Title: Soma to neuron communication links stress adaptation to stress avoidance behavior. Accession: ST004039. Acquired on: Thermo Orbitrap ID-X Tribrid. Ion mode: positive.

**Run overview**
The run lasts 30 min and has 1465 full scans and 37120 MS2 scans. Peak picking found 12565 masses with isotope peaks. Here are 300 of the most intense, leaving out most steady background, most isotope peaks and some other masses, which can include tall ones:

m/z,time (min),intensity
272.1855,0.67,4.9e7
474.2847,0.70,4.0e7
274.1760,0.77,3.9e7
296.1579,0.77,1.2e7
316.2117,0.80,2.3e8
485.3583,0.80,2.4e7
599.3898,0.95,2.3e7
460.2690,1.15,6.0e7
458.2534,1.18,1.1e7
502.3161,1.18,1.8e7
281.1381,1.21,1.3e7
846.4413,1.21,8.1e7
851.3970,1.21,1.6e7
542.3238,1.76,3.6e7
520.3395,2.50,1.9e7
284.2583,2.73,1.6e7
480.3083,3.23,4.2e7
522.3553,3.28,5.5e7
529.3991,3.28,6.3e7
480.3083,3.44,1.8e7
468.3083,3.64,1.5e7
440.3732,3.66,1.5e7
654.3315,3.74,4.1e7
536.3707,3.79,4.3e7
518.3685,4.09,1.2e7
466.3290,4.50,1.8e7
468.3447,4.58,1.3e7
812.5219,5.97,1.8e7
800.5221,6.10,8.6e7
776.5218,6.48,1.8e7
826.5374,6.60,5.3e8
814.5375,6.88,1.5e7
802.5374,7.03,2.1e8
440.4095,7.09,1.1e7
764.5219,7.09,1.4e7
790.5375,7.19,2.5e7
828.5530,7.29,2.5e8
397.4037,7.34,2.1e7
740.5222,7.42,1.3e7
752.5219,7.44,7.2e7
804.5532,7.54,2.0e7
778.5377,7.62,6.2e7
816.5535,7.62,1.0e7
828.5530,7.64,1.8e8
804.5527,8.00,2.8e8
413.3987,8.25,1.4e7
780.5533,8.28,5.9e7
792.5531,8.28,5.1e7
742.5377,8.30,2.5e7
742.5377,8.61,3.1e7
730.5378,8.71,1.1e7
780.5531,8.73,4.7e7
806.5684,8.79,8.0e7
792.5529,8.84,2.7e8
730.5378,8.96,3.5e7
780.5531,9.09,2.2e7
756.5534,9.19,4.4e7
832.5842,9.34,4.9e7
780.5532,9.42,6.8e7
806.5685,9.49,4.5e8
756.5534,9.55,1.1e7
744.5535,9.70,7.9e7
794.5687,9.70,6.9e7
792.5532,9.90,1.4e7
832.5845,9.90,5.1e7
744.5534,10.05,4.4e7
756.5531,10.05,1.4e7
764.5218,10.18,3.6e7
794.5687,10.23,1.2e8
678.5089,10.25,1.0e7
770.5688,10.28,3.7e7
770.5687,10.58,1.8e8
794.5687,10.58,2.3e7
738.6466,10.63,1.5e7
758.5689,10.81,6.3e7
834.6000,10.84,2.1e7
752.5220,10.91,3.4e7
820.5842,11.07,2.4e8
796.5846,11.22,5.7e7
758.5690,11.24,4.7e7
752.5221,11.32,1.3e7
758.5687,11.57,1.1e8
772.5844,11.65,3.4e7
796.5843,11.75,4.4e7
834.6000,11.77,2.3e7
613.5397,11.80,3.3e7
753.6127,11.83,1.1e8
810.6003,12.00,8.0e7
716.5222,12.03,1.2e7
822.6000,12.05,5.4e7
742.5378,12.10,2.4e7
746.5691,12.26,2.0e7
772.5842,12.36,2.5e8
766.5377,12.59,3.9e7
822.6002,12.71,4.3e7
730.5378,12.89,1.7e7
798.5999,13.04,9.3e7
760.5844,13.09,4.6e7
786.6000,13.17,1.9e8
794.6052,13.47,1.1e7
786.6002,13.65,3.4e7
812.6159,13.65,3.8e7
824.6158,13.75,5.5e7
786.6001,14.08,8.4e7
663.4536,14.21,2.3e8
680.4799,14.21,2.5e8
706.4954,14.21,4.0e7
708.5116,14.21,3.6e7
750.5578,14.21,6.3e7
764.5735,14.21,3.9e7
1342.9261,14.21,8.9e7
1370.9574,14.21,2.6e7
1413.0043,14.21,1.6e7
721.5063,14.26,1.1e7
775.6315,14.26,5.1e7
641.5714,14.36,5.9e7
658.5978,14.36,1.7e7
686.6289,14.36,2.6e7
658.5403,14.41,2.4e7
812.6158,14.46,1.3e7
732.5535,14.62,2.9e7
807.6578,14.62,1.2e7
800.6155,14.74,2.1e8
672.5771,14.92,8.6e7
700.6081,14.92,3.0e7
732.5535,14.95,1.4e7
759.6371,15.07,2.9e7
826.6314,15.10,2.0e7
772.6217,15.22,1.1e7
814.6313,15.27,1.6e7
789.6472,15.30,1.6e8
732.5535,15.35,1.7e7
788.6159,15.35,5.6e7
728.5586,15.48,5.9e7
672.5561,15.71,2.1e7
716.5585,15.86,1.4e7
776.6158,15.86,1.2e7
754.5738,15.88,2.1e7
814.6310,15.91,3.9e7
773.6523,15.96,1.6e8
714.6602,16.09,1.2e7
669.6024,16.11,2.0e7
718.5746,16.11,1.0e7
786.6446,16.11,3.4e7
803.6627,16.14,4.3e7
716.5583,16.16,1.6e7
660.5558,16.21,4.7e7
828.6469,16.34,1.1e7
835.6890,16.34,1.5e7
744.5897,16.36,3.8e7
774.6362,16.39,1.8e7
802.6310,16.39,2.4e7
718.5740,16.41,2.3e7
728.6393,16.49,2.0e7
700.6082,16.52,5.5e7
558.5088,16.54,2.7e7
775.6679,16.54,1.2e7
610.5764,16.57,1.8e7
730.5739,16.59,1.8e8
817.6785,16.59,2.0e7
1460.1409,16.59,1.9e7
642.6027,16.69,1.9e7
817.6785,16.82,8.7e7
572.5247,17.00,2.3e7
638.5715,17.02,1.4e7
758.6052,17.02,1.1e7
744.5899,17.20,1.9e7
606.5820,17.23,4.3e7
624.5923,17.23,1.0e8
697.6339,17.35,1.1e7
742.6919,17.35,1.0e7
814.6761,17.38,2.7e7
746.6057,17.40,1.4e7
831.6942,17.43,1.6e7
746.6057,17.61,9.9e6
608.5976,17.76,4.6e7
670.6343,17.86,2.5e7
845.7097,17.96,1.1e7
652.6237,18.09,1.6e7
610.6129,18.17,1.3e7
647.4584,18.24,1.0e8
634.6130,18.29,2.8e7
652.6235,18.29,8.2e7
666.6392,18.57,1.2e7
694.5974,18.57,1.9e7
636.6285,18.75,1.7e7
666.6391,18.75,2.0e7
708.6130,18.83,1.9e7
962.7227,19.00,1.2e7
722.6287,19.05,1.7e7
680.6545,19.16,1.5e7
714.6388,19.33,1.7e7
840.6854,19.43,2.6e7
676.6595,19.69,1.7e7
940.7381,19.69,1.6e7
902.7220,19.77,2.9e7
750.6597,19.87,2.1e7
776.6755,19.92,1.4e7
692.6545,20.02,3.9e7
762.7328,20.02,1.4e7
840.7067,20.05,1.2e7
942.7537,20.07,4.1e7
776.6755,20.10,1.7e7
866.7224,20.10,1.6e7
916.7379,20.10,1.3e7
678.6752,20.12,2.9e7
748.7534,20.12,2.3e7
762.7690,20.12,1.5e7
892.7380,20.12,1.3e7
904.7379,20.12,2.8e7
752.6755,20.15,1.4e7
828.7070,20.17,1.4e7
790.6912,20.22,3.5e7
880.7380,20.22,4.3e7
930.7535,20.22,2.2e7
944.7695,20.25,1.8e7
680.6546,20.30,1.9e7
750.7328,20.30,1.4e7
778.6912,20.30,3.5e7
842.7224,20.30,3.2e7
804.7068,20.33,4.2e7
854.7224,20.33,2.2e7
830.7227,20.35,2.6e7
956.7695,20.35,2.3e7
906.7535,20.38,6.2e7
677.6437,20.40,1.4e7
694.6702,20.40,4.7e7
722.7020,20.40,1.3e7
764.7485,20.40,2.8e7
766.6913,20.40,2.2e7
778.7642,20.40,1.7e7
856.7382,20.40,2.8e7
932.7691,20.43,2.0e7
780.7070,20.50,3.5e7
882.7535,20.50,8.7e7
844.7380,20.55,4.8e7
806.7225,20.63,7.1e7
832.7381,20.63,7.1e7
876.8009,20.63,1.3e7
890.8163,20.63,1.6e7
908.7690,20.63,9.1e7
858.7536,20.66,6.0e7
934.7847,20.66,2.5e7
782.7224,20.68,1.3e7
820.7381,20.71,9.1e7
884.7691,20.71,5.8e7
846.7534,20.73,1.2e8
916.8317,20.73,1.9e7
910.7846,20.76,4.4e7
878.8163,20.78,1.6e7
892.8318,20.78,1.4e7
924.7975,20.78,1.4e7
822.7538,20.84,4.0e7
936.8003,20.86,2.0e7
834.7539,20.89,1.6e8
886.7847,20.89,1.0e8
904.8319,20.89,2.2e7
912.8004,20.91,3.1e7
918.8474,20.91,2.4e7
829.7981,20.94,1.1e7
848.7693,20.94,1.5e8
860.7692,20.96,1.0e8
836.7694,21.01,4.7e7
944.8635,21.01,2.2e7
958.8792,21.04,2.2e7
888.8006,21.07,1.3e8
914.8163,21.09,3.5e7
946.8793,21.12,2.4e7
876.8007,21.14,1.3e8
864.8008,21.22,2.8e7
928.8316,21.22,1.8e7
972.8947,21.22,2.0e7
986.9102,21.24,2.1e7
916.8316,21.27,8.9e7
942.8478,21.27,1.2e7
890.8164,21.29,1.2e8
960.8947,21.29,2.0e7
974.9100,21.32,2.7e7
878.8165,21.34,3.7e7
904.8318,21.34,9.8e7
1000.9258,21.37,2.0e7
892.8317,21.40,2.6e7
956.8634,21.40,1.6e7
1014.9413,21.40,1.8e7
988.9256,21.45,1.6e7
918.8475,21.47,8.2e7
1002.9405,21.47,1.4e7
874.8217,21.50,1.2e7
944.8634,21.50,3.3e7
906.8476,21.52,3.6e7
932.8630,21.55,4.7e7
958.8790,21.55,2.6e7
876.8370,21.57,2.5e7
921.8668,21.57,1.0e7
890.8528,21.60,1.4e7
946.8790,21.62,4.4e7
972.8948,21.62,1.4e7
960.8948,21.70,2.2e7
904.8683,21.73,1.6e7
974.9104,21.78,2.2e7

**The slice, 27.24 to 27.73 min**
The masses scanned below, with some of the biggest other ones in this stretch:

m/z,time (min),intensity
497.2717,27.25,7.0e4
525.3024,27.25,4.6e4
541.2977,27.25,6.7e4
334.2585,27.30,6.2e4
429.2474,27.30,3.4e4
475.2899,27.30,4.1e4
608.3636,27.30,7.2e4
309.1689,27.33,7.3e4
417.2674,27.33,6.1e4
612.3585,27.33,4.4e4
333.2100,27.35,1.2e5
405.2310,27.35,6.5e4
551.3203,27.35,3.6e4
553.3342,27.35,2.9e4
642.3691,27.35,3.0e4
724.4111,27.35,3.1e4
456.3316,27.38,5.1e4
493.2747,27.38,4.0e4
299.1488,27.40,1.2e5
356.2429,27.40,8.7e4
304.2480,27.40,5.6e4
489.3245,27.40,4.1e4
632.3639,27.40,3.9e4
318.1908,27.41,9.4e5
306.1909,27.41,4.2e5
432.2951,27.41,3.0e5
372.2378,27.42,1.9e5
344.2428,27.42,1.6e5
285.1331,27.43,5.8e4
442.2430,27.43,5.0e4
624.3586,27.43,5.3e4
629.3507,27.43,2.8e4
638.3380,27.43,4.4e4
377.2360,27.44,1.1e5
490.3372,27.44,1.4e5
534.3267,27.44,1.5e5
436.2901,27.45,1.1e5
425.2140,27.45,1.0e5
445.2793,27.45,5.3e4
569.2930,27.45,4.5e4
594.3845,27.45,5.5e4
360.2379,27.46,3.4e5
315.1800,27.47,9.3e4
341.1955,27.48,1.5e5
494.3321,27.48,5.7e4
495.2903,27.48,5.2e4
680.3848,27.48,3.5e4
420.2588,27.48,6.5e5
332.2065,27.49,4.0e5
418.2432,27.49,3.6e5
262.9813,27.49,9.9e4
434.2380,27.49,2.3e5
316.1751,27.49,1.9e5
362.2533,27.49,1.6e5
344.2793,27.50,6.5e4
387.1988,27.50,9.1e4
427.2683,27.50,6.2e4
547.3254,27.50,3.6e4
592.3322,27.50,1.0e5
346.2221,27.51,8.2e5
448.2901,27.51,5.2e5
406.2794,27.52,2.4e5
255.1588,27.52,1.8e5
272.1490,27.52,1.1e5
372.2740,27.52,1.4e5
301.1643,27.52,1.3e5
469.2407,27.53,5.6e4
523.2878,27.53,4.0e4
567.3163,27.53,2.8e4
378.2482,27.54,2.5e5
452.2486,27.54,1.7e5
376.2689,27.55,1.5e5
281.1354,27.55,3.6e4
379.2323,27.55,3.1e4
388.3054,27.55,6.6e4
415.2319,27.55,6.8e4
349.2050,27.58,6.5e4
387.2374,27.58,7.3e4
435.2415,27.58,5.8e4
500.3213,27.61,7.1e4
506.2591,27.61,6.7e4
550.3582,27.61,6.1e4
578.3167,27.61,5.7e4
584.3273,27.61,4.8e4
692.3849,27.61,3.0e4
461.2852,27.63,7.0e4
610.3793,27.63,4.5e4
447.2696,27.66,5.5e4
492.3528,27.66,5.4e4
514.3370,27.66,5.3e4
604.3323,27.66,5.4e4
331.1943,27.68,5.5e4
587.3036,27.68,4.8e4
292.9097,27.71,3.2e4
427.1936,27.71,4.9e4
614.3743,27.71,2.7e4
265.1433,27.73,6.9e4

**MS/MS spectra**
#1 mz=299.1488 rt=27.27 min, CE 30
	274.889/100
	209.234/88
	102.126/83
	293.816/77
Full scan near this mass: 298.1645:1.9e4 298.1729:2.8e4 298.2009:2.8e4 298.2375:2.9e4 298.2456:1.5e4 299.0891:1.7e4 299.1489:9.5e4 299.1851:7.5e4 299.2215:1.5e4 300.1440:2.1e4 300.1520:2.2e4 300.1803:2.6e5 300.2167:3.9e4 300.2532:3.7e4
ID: Best ion formula, uncertain: C15H23O6+. Another ion of the same compound would help confirm this. Some main peaks are unassigned, so the spectrum may be mixed. The spectrum may be mixed.

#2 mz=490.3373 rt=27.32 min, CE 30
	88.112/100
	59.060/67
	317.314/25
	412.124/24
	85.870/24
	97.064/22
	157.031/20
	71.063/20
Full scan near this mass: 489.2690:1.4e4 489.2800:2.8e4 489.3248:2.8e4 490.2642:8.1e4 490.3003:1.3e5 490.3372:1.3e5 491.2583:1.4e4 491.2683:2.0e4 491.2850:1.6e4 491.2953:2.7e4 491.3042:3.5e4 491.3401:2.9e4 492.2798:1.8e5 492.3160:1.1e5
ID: By mass alone: 97.064 C6H9O+, 88.112 C5H14N+, 59.060 C2H7N2+. No confident formula. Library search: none. The spectrum may be mixed.

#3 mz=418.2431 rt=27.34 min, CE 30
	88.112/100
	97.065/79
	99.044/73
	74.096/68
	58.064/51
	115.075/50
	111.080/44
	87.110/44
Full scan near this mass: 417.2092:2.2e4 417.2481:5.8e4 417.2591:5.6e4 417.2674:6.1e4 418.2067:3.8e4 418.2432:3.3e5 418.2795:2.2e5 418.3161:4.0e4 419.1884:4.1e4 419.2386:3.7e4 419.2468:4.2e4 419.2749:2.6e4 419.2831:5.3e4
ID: Best ion formula, uncertain: C20H36NO8+. Another ion of the same compound would help confirm this. Confidence 0.79. The spectrum may be mixed.
Assigned peaks:
- 58.064 = C3H8N+
- 74.096 = C4H12N+
- 88.112 = C5H14N+
- 97.065 = C6H9O+
- 99.044 = C5H7O2+
- 111.080 = C7H11O+
- 115.075 = C6H11O2+

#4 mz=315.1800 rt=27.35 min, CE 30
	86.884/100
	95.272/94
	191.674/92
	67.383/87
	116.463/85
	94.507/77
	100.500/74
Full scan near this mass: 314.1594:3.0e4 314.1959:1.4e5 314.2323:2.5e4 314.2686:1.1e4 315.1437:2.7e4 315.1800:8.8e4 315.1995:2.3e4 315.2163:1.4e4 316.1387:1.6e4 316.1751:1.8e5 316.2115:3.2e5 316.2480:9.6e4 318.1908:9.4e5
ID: Best ion formula, uncertain: C16H27O6+. This scan alone may not settle the call. Some main peaks are unassigned, so the spectrum may be mixed.

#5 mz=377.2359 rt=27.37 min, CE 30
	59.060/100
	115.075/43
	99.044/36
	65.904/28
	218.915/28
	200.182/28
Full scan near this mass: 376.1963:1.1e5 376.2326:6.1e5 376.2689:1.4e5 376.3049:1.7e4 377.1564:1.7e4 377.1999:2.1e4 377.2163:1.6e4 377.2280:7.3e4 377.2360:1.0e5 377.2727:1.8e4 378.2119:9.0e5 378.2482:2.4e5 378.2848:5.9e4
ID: Best ion formula, uncertain: C18H34NO7+. What was isolated is the M+1 isotope of that ion. The spectrum may be mixed.

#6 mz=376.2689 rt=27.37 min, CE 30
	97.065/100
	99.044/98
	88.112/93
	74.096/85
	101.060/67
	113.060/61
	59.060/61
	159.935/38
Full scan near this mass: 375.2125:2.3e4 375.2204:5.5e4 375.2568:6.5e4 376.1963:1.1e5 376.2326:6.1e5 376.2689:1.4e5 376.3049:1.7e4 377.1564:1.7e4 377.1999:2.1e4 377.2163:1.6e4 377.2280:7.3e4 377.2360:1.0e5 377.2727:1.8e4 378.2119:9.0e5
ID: Best ion formula, uncertain: C19H38NO6+. This scan alone may not settle the call. Confidence 0.77. The spectrum may be mixed.
Assigned peaks:
- 74.096 = C4H12N+
- 88.112 = C5H14N+
- 97.065 = C6H9O+
- 99.044 = C5H7O2+
- 101.060 = C5H9O2+
- 113.060 = C6H9O2+

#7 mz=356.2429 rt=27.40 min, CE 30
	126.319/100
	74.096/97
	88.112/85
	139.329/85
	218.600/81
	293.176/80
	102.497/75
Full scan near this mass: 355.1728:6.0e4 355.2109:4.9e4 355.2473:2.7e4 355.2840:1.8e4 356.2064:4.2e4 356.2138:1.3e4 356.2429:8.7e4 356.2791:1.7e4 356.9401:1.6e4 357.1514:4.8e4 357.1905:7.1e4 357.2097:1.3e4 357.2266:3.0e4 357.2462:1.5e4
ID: Best ion formula, uncertain: C19H34NO5+. Some main peaks are unassigned, so the spectrum may be mixed. The spectrum may be mixed.

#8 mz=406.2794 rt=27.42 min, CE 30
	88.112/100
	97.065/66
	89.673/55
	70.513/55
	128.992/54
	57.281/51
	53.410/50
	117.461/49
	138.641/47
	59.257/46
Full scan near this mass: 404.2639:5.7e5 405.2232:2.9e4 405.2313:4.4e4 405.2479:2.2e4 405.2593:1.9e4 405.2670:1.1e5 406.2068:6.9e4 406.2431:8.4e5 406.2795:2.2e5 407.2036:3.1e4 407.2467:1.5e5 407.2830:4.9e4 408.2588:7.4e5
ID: Best ion formula, uncertain: C20H40NO7+. This scan alone may not settle the call. Some main peaks are unassigned, so the spectrum may be mixed. The spectrum may be mixed.

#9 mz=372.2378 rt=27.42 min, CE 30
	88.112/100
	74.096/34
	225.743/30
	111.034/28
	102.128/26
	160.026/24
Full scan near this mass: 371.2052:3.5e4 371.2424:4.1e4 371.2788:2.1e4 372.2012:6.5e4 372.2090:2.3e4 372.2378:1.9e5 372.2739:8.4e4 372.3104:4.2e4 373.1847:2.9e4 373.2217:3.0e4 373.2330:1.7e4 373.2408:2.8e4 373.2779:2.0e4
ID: Best ion formula, uncertain: C19H34NO6+. This scan alone may not settle the call. Confidence 0.84. The spectrum may be mixed.
Assigned peaks:
- 74.096 = C4H12N+
- 88.112 = C5H14N+
- 102.128 = C6H16N+

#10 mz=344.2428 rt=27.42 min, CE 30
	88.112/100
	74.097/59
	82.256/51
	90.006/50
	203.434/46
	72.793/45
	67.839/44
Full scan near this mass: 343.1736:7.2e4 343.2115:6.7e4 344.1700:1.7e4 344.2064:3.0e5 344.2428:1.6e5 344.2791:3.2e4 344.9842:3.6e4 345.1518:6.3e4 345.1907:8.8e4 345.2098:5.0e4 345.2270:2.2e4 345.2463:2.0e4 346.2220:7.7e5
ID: Best ion formula, uncertain: C18H34NO5+. This scan alone may not settle the call. Some main peaks are unassigned, so the spectrum may be mixed. The spectrum may be mixed.

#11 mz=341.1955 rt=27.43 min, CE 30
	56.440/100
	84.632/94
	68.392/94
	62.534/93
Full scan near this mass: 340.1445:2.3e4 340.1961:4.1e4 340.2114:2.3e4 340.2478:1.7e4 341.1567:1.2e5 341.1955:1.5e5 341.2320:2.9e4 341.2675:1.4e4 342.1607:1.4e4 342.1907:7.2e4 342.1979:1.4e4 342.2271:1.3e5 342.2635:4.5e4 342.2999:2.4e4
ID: Best ion formula, uncertain: C18H29O6+. Another ion of the same compound would help confirm this. Some main peaks are unassigned, so the spectrum may be mixed. The spectrum may be mixed.

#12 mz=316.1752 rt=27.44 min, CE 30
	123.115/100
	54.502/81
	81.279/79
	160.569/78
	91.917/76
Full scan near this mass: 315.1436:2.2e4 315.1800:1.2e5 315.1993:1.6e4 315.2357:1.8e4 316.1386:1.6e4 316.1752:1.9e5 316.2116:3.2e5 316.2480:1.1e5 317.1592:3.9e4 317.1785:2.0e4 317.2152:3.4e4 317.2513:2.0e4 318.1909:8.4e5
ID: Best ion formula, uncertain: C15H26NO6+. This scan alone may not settle the call. Some main peaks are unassigned, so the spectrum may be mixed. The spectrum may be mixed.

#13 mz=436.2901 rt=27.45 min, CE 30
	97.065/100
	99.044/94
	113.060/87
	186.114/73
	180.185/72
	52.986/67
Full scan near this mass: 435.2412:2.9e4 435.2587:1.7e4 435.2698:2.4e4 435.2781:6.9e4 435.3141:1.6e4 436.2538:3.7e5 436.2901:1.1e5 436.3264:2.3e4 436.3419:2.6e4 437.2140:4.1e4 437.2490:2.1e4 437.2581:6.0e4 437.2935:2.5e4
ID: Best ion formula, uncertain: C21H42NO8+. Another ion of the same compound would help confirm this. Confidence 0.65. The spectrum may be mixed.
Assigned peaks:
- 97.065 = C6H9O+
- 99.044 = C5H7O2+
- 113.060 = C6H9O2+

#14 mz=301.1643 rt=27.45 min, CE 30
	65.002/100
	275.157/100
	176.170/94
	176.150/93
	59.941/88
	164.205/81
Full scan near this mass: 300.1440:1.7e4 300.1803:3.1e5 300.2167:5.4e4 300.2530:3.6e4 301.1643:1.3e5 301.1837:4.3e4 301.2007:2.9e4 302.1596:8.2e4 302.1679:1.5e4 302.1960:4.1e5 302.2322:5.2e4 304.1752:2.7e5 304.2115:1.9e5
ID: Best ion formula, uncertain: C15H25O6+. This scan alone may not settle the call. Some main peaks are unassigned, so the spectrum may be mixed.

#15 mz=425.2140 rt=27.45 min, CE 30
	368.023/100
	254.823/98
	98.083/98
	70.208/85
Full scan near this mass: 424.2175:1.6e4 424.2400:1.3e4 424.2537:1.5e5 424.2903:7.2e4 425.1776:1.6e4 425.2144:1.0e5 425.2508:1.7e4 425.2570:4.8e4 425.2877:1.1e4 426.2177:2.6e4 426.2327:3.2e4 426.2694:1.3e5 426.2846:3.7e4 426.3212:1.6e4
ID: Best ion formula, uncertain: C20H34NaO8+. Another ion of the same compound would help confirm this. Some main peaks are unassigned, so the spectrum may be mixed.

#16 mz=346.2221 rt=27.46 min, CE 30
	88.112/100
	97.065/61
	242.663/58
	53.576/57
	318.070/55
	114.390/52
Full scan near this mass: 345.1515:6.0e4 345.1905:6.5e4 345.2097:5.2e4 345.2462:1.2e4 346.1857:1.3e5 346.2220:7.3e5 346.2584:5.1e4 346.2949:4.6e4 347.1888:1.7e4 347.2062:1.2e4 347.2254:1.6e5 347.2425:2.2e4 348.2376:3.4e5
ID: Best ion formula, uncertain: C17H32NO6+. Some main peaks are unassigned, so the spectrum may be mixed.

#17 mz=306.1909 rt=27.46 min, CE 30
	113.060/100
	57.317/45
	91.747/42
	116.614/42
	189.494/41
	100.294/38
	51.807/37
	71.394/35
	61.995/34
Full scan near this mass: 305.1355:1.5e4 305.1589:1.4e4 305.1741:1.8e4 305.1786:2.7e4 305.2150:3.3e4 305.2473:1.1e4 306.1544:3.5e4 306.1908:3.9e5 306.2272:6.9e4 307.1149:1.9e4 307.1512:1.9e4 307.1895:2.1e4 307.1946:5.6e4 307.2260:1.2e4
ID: Composition C14H28NO6+; not identified further. This scan alone may not settle the call. Some main peaks are unassigned, so the spectrum may be mixed.

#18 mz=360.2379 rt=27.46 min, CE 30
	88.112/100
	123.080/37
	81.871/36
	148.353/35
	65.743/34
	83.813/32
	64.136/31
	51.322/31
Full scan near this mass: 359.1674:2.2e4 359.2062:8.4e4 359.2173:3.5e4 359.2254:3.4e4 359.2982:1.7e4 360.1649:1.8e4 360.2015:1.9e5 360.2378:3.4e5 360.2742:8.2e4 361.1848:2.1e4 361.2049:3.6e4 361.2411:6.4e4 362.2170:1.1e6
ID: Composition C18H34NO6+; not identified further. Some main peaks are unassigned, so the spectrum may be mixed.

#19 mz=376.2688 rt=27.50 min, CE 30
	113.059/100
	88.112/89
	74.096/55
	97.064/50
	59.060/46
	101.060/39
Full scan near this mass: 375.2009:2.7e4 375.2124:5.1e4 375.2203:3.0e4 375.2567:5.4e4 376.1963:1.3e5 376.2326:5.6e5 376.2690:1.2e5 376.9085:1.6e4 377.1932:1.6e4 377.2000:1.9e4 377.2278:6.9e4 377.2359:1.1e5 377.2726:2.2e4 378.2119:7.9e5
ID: Best ion formula, uncertain: C19H38NO6+. This scan alone may not settle the call. Confidence 0.77. The spectrum may be mixed.
Assigned peaks:
- 74.096 = C4H12N+
- 88.112 = C5H14N+
- 97.064 = C6H9O+
- 101.060 = C5H9O2+
- 113.059 = C6H9O2+

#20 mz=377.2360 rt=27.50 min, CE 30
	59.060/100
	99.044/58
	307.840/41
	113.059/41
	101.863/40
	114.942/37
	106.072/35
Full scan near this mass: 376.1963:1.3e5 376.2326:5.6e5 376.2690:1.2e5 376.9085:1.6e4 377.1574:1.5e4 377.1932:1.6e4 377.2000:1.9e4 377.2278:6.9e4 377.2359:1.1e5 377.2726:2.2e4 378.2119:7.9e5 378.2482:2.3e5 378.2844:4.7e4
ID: Best ion formula, uncertain: C18H34NO7+. What was isolated is the M+1 isotope of that ion. The spectrum may be mixed.

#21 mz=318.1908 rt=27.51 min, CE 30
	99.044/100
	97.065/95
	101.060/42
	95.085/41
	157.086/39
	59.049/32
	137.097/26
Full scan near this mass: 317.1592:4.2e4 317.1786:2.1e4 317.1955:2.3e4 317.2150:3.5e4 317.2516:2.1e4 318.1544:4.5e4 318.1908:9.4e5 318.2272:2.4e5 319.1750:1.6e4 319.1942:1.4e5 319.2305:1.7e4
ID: Ion C15H28NO6+, likely [M+NH4]+ of C15H24O6; structure open. Confidence 0.86.
Assigned peaks:
- 59.049 = C3H7O+
- 95.085 = C7H11+
- 97.065 = C6H9O+
- 99.044 = C5H7O2+
- 101.060 = C5H9O2+
- 157.086 = C8H13O3+

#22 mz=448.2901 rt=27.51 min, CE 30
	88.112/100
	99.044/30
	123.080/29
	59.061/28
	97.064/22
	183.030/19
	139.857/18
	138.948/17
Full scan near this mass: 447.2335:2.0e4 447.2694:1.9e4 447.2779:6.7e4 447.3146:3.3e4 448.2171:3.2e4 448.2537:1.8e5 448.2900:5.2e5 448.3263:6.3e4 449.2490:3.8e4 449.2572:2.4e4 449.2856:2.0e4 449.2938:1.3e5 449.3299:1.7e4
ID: Best ion formula, uncertain: C22H42NO8+. Confidence 0.51.
Assigned peaks:
- 88.112 = C5H14N+
- 97.064 = C6H9O+
- 99.044 = C5H7O2+
- 123.080 = C8H11O+

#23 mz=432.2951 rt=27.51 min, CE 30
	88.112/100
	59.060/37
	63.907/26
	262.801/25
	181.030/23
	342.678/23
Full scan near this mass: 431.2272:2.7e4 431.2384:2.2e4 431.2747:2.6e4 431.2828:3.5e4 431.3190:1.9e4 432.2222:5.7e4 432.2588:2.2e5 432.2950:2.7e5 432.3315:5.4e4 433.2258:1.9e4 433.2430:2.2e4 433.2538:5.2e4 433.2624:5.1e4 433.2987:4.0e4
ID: Best ion formula, uncertain: C22H42NO7+. This scan alone may not settle the call. The spectrum may be mixed.

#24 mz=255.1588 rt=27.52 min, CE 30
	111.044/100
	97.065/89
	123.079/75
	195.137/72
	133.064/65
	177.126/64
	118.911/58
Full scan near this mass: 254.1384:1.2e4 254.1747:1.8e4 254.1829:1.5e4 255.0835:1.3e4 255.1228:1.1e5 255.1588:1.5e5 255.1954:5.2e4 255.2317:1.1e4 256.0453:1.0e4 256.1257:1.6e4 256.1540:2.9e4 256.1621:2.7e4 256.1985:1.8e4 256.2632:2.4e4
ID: Best ion formula, uncertain: C14H23O4+. Confidence 0.84. The spectrum may be mixed.
Assigned peaks:
- 97.065 = C6H9O+
- 111.044 = C6H7O2+
- 123.079 = C8H11O+
- 133.064 = C9H9O+
- 195.137 = C12H19O2+ (C2H4O2 lost)

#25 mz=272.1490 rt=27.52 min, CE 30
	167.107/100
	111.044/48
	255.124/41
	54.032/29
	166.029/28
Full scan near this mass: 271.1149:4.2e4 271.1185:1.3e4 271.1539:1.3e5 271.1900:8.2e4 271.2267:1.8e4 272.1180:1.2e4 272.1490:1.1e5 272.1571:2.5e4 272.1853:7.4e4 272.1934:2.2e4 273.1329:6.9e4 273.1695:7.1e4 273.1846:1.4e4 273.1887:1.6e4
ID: Ion C13H22NO5+, likely [M+NH4]+ of C13H18O5; structure open. Confidence 0.75. The spectrum may be mixed.
Assigned peaks:
- 111.044 = C6H7O2+
- 167.107 = C10H15O2+

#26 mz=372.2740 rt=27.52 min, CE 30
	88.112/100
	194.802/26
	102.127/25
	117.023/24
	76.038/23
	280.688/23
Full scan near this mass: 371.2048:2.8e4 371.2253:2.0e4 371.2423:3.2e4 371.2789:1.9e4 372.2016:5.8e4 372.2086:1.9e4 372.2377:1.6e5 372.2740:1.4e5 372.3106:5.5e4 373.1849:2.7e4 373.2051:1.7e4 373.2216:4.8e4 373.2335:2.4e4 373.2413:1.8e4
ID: Best ion formula, uncertain: C20H38NO5+. Confidence 0.51. The spectrum may be mixed.
Assigned peaks:
- 76.038 = C2H6NO2+
- 88.112 = C5H14N+
- 102.127 = C6H16N+

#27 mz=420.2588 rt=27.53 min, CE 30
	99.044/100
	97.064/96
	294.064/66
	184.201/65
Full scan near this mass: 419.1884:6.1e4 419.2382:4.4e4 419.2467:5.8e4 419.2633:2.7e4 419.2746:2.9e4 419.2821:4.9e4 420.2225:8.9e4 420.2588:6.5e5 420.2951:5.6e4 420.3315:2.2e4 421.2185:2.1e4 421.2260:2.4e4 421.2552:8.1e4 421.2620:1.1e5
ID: Best ion formula, uncertain: C20H38NO8+. Confidence 0.52.
Assigned peaks:
- 97.064 = C6H9O+
- 99.044 = C5H7O2+

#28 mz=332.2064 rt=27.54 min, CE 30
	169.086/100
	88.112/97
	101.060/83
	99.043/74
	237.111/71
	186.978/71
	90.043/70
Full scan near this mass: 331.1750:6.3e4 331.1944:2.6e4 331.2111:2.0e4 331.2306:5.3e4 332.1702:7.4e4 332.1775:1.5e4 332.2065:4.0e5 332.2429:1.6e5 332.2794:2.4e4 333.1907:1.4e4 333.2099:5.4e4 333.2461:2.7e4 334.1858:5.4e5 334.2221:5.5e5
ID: Best ion formula, uncertain: C16H30NO6+. This scan alone may not settle the call. Confidence 0.86.
Assigned peaks:
- 88.112 = C5H14N+
- 99.043 = C5H7O2+
- 101.060 = C5H9O2+
- 169.086 = C9H13O3+
- 237.111 = C13H17O4+

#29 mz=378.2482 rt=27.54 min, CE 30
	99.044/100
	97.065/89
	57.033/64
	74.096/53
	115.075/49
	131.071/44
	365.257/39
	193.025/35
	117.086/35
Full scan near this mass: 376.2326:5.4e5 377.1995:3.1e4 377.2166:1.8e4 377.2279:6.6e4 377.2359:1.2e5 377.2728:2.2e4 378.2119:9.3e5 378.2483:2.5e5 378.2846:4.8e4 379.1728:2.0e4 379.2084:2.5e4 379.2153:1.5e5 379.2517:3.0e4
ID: Composition C18H36NO7+; not identified further. Confidence 0.90.
Assigned peaks:
- 57.033 = C3H5O+
- 97.065 = C6H9O+
- 99.044 = C5H7O2+
- 115.075 = C6H11O2+
- 131.071 = C6H11O3+

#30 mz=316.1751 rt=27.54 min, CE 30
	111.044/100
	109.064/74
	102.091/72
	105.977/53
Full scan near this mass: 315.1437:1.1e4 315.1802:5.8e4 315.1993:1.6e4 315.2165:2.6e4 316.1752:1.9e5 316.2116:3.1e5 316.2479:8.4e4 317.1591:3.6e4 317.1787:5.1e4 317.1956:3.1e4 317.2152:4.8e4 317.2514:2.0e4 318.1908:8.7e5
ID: Composition C15H26NO6+; not identified further. Confidence 0.93.
Assigned peaks:
- 102.091 = C5H12NO+
- 105.977 = CNO5+
- 109.064 = C7H9O+
- 111.044 = C6H7O2+

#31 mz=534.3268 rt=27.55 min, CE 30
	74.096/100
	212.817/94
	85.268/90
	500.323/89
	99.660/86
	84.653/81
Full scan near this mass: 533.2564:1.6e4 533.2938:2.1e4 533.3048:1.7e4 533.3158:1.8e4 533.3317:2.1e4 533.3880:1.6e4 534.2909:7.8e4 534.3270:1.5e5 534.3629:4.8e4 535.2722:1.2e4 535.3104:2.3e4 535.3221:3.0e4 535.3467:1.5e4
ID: Best ion formula, uncertain: C26H48NO10+. Some main peaks are unassigned, so the spectrum may be mixed.

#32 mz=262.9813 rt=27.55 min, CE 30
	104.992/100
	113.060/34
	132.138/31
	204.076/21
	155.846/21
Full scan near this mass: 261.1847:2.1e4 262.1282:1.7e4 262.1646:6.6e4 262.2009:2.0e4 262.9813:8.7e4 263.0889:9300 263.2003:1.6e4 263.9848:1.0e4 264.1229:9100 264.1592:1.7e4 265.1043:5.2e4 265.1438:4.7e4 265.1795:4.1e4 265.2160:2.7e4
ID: No confident formula. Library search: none.

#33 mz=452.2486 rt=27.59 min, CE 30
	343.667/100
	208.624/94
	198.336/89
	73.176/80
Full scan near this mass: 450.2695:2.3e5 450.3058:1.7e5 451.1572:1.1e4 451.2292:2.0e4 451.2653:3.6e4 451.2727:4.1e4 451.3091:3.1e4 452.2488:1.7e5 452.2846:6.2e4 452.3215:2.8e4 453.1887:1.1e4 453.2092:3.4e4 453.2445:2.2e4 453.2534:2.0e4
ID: Best ion formula, uncertain: C20H38NO10+. Another ion of the same compound would help confirm this. Some main peaks are unassigned, so the spectrum may be mixed.

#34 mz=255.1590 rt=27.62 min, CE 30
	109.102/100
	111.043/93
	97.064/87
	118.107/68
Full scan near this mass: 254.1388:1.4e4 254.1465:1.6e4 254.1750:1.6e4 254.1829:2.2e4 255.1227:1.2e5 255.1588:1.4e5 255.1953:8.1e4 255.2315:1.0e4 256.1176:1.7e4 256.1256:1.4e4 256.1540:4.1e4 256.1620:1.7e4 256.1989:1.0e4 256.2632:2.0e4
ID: Composition C14H23O4+; not identified further. Confidence 0.93.
Assigned peaks:
- 97.064 = C6H9O+
- 109.102 = C8H13+
- 111.043 = C6H7O2+

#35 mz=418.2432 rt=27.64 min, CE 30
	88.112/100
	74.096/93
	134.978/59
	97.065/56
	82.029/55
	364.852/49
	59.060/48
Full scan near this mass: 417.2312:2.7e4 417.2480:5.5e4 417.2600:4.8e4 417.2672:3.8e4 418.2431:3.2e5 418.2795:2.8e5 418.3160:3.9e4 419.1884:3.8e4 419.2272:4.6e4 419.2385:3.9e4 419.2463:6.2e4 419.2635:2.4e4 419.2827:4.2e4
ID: Best ion formula, uncertain: C20H36NO8+. Another ion of the same compound would help confirm this. Confidence 0.62. The spectrum may be mixed.
Assigned peaks:
- 74.096 = C4H12N+
- 82.029 = C4H4NO+
- 88.112 = C5H14N+
- 97.065 = C6H9O+

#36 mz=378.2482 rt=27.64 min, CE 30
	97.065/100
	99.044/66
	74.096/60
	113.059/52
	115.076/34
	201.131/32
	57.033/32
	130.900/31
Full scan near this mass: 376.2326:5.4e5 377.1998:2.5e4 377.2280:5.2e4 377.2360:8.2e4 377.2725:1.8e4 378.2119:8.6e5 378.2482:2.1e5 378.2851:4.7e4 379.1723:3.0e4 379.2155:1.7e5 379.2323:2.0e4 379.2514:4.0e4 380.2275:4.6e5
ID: Composition C18H36NO7+; not identified further. Confidence 0.90.
Assigned peaks:
- 57.033 = C3H5O+
- 97.065 = C6H9O+
- 99.044 = C5H7O2+
- 113.059 = C6H9O2+
- 115.076 = C6H11O2+

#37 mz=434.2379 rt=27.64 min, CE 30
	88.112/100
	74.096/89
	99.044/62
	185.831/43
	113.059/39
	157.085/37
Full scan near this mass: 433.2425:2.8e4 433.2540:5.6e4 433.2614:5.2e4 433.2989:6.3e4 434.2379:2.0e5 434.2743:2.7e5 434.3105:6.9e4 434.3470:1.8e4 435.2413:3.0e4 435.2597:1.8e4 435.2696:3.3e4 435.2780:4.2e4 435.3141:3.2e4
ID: Best ion formula, uncertain: C20H36NO9+. This scan alone may not settle the call. Confidence 0.80. The spectrum may be mixed.
Assigned peaks:
- 74.096 = C4H12N+
- 88.112 = C5H14N+
- 99.044 = C5H7O2+
- 113.059 = C6H9O2+
- 157.085 = C8H13O3+

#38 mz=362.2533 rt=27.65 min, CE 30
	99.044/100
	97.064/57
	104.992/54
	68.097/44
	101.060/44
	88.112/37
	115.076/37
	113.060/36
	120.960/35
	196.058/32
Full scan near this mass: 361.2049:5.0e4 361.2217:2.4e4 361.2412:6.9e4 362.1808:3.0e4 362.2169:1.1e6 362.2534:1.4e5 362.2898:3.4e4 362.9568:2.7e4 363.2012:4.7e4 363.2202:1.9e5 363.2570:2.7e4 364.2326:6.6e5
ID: Best ion formula, uncertain: C18H36NO6+. This scan alone may not settle the call. The spectrum may be mixed.

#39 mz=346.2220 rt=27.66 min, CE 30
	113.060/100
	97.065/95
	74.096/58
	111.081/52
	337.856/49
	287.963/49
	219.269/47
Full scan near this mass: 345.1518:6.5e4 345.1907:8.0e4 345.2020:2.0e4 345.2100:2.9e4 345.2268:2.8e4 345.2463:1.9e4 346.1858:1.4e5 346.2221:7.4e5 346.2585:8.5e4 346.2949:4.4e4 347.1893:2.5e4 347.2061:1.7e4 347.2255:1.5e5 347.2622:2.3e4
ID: Best ion formula, uncertain: C17H32NO6+. Confidence 0.52.
Assigned peaks:
- 74.096 = C4H12N+
- 97.065 = C6H9O+
- 111.081 = C7H11O+
- 113.060 = C6H9O2+

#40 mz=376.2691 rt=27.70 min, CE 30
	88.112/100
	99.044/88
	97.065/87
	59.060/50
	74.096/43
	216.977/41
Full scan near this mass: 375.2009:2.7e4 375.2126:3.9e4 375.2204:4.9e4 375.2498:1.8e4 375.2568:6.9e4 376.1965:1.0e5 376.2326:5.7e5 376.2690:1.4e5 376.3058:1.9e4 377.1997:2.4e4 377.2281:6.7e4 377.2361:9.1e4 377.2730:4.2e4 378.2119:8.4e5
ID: Best ion formula, uncertain: C19H38NO6+. This scan alone may not settle the call. Confidence 0.88. The spectrum may be mixed.
Assigned peaks:
- 74.096 = C4H12N+
- 88.112 = C5H14N+
- 97.065 = C6H9O+
- 99.044 = C5H7O2+

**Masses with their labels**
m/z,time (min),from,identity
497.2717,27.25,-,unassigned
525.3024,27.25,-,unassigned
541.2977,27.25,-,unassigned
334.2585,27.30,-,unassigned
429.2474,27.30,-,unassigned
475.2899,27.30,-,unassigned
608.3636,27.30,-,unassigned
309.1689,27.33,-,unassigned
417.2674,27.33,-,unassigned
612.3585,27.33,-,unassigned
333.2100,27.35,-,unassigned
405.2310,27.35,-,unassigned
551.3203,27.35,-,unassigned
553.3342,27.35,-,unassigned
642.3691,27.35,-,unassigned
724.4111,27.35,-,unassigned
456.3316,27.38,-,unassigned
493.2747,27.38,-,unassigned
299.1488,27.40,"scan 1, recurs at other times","tentatively C15H23O6+ (the spectrum may be mixed) (perhaps background, or a peak's tail)"
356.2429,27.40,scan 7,tentatively C19H34NO5+ (the spectrum may be mixed)
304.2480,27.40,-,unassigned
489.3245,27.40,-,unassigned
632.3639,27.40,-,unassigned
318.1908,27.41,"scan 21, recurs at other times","probably C15H24O6 [M+NH4]+ (perhaps background, or a peak's tail)"
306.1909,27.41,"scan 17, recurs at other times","probably C14H28NO6+ (the spectrum may be mixed) (perhaps background, or a peak's tail)"
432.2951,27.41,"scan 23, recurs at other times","tentatively C22H42NO7+ (the spectrum may be mixed) (perhaps background, or a peak's tail)"
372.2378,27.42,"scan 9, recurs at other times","tentatively C19H34NO6+ (the spectrum may be mixed) (perhaps background, or a peak's tail)"
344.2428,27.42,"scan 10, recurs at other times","tentatively C18H34NO5+ (the spectrum may be mixed) (perhaps background, or a peak's tail)"
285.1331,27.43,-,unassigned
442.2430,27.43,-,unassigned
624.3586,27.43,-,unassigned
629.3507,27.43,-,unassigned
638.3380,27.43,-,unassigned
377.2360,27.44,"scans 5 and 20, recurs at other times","perhaps an isotope peak of C18H34NO7+ (perhaps background, or a peak's tail)"
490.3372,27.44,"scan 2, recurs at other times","unassigned (perhaps background, or a peak's tail)"
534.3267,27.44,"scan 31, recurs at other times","tentatively C26H48NO10+ (the spectrum may be mixed) (perhaps background, or a peak's tail)"
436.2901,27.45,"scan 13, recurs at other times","tentatively C21H42NO8+ (the spectrum may be mixed) (perhaps background, or a peak's tail)"
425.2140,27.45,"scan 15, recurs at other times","tentatively C20H34NaO8+ (the spectrum may be mixed) (perhaps background, or a peak's tail)"
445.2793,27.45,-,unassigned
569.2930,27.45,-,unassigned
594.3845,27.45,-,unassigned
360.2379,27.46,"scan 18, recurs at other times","probably C18H34NO6+ (the spectrum may be mixed) (perhaps background, or a peak's tail)"
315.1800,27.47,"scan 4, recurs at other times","tentatively C16H27O6+ (the spectrum may be mixed) (perhaps background, or a peak's tail)"
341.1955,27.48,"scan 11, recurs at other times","tentatively C18H29O6+ (the spectrum may be mixed) (perhaps background, or a peak's tail)"
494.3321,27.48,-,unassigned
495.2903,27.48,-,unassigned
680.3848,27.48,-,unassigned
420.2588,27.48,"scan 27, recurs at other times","tentatively C20H38NO8+ (perhaps background, or a peak's tail)"
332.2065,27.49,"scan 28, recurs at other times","tentatively C16H30NO6+ (perhaps background, or a peak's tail)"
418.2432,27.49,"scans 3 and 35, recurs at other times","tentatively C20H36NO8+ (the spectrum may be mixed) (perhaps background, or a peak's tail)"
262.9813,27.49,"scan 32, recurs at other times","unassigned (perhaps background, or a peak's tail)"
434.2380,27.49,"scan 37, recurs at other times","tentatively C20H36NO9+ (the spectrum may be mixed) (perhaps background, or a peak's tail)"
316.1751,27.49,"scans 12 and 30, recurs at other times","tentatively C15H26NO6+ (the spectrum may be mixed) (perhaps background, or a peak's tail)"
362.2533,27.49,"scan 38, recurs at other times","tentatively C18H36NO6+ (the spectrum may be mixed) (perhaps background, or a peak's tail)"
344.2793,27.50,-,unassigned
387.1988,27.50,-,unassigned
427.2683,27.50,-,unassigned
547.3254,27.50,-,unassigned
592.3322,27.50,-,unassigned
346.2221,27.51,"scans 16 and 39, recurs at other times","tentatively C17H32NO6+ (the spectrum may be mixed) (perhaps background, or a peak's tail)"
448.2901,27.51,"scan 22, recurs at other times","tentatively C22H42NO8+ (perhaps background, or a peak's tail)"
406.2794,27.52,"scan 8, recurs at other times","tentatively C20H40NO7+ (the spectrum may be mixed) (perhaps background, or a peak's tail)"
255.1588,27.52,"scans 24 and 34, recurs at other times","tentatively C14H23O4+ (the spectrum may be mixed) (perhaps background, or a peak's tail)"
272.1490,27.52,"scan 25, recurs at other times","probably C13H18O5 [M+NH4]+ (the spectrum may be mixed) (perhaps background, or a peak's tail)"
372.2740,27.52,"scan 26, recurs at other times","tentatively C20H38NO5+ (the spectrum may be mixed) (perhaps background, or a peak's tail)"
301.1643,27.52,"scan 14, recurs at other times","tentatively C15H25O6+ (the spectrum may be mixed) (perhaps background, or a peak's tail)"
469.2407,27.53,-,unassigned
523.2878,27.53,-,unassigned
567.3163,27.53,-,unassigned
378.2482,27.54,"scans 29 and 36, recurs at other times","C18H36NO7+ (perhaps background, or a peak's tail)"
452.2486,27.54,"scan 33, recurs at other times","tentatively C20H38NO10+ (the spectrum may be mixed) (perhaps background, or a peak's tail)"
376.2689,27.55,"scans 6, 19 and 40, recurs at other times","tentatively C19H38NO6+ (the spectrum may be mixed) (perhaps background, or a peak's tail)"
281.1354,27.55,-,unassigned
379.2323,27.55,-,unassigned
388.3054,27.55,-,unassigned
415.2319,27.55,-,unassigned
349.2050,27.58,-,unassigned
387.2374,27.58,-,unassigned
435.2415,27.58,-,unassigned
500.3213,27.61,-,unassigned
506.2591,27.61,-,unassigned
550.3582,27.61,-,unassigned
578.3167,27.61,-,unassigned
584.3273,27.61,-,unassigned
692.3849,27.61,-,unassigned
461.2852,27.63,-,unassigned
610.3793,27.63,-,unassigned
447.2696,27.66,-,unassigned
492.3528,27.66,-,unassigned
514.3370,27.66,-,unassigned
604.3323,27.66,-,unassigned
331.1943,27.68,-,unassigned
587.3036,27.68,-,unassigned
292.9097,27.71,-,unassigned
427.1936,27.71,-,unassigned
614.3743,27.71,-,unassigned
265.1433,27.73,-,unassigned